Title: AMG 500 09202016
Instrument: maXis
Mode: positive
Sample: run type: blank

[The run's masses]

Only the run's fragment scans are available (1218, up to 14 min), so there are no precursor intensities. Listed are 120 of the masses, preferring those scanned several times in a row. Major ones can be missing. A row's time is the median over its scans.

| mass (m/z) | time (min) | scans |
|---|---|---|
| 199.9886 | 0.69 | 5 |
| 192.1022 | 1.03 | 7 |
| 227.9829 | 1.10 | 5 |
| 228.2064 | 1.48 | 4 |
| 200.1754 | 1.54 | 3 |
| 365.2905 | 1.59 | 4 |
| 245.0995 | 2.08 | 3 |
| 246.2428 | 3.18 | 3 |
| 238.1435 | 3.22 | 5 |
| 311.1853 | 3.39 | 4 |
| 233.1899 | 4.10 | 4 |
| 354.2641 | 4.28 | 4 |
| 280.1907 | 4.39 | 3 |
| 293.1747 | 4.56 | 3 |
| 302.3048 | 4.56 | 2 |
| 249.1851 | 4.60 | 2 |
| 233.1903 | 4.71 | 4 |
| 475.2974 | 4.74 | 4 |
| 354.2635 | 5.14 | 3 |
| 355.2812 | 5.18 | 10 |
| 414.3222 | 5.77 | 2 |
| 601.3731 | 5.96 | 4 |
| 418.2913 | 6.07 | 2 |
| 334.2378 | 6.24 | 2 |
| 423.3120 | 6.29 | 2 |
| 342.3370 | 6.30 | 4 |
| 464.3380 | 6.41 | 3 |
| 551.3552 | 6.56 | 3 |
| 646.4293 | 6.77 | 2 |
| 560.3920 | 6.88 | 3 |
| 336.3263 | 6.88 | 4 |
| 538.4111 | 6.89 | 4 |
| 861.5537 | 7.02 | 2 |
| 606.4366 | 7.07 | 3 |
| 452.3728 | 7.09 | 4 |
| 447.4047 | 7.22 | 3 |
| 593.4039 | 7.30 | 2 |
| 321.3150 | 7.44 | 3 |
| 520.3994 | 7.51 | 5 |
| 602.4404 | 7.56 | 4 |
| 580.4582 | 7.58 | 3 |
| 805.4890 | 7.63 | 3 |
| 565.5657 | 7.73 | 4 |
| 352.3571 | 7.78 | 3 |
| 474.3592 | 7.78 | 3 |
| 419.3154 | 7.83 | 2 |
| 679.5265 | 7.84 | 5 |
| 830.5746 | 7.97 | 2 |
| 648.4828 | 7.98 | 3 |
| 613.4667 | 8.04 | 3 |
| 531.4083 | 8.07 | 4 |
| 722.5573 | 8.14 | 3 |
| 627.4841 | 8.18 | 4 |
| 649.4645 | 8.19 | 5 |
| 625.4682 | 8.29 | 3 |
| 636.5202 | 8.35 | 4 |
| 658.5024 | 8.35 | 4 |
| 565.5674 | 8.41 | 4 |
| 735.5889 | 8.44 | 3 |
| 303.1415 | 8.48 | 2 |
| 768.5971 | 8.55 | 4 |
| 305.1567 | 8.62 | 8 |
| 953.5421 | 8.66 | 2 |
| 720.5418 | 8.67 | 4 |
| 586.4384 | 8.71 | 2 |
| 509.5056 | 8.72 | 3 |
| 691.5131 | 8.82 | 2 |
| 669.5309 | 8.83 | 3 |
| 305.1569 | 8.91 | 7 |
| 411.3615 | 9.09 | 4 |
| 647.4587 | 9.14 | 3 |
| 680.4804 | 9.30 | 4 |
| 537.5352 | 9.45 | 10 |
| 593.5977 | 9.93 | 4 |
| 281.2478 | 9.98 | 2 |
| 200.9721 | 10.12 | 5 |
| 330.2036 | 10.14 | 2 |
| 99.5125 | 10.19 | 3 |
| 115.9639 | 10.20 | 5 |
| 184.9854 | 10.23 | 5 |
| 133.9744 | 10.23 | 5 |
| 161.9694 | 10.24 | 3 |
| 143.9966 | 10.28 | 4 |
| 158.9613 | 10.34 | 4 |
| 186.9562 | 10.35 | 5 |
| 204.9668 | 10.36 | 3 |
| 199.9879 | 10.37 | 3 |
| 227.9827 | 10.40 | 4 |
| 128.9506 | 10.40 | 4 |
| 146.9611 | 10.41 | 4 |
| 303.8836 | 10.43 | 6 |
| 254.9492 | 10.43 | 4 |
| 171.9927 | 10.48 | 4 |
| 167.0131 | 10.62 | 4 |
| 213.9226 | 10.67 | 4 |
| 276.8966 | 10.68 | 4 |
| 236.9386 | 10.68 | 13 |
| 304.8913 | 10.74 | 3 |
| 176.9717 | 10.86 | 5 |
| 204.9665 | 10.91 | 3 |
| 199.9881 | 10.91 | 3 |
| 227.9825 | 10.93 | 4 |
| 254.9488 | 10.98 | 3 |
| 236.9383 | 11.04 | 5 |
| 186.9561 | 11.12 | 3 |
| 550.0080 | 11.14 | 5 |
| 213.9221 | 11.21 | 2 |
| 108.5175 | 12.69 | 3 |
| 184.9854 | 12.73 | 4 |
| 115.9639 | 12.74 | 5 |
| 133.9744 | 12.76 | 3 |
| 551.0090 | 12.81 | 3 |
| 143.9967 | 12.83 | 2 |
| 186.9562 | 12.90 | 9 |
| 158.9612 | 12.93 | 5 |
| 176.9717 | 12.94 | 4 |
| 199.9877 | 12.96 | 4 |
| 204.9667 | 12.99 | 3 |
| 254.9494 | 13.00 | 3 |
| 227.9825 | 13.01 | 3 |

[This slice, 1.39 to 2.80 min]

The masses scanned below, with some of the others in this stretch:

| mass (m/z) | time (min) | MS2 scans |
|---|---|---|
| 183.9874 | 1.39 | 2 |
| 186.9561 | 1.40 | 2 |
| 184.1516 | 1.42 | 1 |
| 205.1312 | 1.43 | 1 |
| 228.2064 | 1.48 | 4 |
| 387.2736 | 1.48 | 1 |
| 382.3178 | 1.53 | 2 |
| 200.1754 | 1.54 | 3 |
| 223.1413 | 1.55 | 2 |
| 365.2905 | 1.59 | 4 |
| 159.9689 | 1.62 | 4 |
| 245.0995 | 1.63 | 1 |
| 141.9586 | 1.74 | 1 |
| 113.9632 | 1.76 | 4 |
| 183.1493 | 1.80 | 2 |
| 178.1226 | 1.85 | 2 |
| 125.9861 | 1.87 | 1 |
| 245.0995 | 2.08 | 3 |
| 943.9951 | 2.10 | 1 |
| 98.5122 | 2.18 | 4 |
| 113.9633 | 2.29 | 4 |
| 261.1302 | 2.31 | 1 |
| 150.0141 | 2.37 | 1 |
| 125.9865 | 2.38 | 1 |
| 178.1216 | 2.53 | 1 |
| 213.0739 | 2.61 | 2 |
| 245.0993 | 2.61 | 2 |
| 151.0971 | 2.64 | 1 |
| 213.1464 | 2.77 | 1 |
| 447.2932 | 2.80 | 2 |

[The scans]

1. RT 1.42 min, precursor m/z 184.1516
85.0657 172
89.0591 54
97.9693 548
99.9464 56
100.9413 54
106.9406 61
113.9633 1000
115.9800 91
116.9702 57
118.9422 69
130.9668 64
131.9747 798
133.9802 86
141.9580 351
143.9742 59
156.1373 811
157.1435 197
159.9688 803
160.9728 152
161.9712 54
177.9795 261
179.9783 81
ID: Reads as inorganic or metal-containing ion.

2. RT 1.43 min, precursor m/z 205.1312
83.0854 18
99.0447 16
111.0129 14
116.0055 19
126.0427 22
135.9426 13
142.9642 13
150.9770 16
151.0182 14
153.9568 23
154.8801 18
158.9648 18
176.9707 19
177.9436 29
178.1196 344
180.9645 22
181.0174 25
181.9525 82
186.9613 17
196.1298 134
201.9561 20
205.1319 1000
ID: Ion formula C10H18N2NaO+; adduct and structure open. A better scan would help confirm this.
Peak assignments: 83.0854 C6H11+; 178.1196 C9H17NNaO+ (HCN lost); 205.1319 C10H18N2NaO+ (precursor)

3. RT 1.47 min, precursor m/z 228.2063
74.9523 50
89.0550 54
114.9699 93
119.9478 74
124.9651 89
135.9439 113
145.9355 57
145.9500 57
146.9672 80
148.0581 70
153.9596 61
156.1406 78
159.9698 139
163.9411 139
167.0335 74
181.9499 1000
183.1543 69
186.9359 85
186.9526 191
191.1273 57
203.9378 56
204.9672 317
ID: Ion formula probably C12H26N3O+. The call may need more than this one scan. Much of the strong signal is not assigned to this ion.

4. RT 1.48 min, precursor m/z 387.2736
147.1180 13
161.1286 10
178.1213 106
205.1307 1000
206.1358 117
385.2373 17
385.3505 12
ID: Ion formula C20H36N4NaO2+; adduct and structure open.
Peak assignments: 205.1307 C10H18N2NaO+

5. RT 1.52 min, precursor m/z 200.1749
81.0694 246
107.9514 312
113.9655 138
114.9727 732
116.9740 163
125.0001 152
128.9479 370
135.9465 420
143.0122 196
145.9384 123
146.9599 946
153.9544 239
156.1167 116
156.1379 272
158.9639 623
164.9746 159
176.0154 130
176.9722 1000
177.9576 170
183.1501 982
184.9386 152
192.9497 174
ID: Ion formula C10H22N3O+; adduct and structure open. A better scan would help confirm this. Much of the strong signal is not assigned to this ion.

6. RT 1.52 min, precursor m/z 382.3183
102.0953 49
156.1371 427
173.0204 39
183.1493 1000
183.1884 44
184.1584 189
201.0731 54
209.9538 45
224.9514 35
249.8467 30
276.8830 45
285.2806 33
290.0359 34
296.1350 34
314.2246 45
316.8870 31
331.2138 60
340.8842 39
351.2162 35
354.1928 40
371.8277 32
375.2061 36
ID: Ion formula probably C20H40N5O2+. Another ion of the same compound would help confirm this.
Peak assignments: 183.1493 C10H19N2O+

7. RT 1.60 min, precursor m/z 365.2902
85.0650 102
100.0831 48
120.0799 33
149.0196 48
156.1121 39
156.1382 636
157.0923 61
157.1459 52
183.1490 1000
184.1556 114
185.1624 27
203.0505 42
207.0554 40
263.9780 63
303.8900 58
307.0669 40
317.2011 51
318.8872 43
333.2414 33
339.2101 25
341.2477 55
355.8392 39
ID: Ion formula C20H37N4O2+; adduct and structure open.
Peak assignments: 85.0650 C5H9O+; 156.1382 C9H18NO+; 183.1490 C10H19N2O+

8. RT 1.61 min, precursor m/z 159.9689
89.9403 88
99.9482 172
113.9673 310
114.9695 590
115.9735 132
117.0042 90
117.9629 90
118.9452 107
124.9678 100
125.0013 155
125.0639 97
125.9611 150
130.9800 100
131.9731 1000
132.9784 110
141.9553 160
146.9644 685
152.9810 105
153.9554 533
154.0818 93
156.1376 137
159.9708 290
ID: Ion formula probably C4H2NO4S+. A better scan would help confirm this. Much of the strong signal is not assigned to this ion.

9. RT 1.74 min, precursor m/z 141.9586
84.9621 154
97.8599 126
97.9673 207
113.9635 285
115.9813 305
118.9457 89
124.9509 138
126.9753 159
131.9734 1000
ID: Reads as inorganic or metal-containing ion.

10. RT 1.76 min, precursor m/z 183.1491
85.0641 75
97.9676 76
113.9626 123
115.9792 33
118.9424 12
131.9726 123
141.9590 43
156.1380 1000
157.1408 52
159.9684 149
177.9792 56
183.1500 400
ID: C10H19N2O+; most likely C10H18N2O as [M+H]+. No structure assigned.
Peak assignments: 85.0641 C5H9O+ (C5H10N2 lost); 156.1380 C9H18NO+ (HCN lost); 183.1500 C10H19N2O+ (precursor)

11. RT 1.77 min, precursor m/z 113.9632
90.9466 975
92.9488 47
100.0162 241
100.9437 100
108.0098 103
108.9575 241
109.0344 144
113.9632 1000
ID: Reads as inorganic or metal-containing ion.

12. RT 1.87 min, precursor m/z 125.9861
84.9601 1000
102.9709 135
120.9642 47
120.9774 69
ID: Likely calcium adduct ion: CaC3H4NO2+.

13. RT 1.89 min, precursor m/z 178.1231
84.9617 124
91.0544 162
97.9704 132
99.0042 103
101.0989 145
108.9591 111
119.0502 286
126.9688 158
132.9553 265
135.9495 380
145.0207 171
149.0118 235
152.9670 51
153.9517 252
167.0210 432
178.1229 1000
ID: Ion formula probably C11H16NO+. The call may need more than this one scan. Much of the strong signal is not assigned to this ion.

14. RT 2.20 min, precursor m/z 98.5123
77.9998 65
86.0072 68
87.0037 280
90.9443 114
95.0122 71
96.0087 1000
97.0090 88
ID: No formula scored well. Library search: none.

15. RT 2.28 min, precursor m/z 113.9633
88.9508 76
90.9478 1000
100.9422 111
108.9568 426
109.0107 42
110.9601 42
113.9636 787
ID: Reads as inorganic or metal-containing ion.

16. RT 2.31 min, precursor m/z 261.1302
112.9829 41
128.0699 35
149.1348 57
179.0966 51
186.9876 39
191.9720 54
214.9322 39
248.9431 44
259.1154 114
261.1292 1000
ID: Ion formula probably C10H22NaO6+. Another ion of the same compound would help confirm this.

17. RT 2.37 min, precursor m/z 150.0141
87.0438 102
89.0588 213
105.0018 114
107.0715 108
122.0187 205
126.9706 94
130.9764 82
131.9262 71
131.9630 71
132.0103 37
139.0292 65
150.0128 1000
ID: Losses from the precursor: CO to 122.0187. No formula scored well. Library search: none.

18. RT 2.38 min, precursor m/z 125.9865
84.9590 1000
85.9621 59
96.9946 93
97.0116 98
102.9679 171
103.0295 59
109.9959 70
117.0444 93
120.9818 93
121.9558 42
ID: Likely calcium adduct ion: CaC3H4NO2+.

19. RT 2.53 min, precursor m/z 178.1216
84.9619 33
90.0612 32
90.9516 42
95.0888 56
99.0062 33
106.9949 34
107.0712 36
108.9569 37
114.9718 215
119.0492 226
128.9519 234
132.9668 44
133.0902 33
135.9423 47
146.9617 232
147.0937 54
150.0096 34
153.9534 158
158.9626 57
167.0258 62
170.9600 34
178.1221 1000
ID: Ion formula probably C11H16NO+. A better scan would help confirm this.

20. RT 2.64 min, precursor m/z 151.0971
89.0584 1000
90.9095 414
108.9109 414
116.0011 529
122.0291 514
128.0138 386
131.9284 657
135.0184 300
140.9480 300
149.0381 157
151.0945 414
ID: Ion formula probably C6H15O4+.

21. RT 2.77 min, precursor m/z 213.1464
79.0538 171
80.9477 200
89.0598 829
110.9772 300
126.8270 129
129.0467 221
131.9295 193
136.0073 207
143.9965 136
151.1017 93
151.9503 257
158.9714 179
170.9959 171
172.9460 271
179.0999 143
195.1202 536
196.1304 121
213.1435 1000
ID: No formula scored well. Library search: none.

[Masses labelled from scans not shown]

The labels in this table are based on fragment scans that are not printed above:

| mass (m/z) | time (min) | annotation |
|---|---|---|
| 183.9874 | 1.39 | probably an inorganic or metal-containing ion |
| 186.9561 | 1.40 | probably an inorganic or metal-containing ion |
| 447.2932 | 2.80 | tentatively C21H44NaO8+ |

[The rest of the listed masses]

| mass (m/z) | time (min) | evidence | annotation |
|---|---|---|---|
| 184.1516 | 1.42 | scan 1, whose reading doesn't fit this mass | unknown |
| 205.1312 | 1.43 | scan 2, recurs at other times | probably C10H18N2NaO+ (perhaps background, or a peak's tail) |
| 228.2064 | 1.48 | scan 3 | tentatively C12H26N3O+ (the spectrum may be mixed) |
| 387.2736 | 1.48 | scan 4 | C20H36N4NaO2+ |
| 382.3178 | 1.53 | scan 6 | tentatively C20H40N5O2+ |
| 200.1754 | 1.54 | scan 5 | probably C10H22N3O+ (the spectrum may be mixed) |
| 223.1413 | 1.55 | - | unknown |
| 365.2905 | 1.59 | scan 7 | C20H37N4O2+ |
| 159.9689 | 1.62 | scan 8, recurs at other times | tentatively C4H2NO4S+ (the spectrum may be mixed) (perhaps background, or a peak's tail) |
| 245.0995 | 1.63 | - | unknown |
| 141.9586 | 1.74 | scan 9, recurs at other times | probably an inorganic or metal-containing ion (perhaps background, or a peak's tail) |
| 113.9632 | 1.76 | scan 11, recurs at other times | probably an inorganic or metal-containing ion (perhaps background, or a peak's tail) |
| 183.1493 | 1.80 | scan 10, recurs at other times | probably C10H18N2O [M+H]+ (perhaps background, or a peak's tail) |
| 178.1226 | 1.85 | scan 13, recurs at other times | tentatively C11H16NO+ (the spectrum may be mixed) (perhaps background, or a peak's tail) |
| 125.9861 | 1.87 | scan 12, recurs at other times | probably a calcium adduct ion (perhaps background, or a peak's tail) |
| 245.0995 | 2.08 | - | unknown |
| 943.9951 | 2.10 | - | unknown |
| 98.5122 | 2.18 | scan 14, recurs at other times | unknown (perhaps background, or a peak's tail) |
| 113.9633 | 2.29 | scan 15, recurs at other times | probably an inorganic or metal-containing ion (perhaps background, or a peak's tail) |
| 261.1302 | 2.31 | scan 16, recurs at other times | tentatively C10H22NaO6+ (perhaps background, or a peak's tail) |
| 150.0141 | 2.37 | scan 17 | unknown |
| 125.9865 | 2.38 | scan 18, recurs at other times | probably a calcium adduct ion (perhaps background, or a peak's tail) |
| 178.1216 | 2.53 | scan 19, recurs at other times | tentatively C11H16NO+ (perhaps background, or a peak's tail) |
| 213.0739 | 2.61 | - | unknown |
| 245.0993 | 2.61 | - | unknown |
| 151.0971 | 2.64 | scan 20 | tentatively C6H15O4+ |
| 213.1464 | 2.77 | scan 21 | unknown |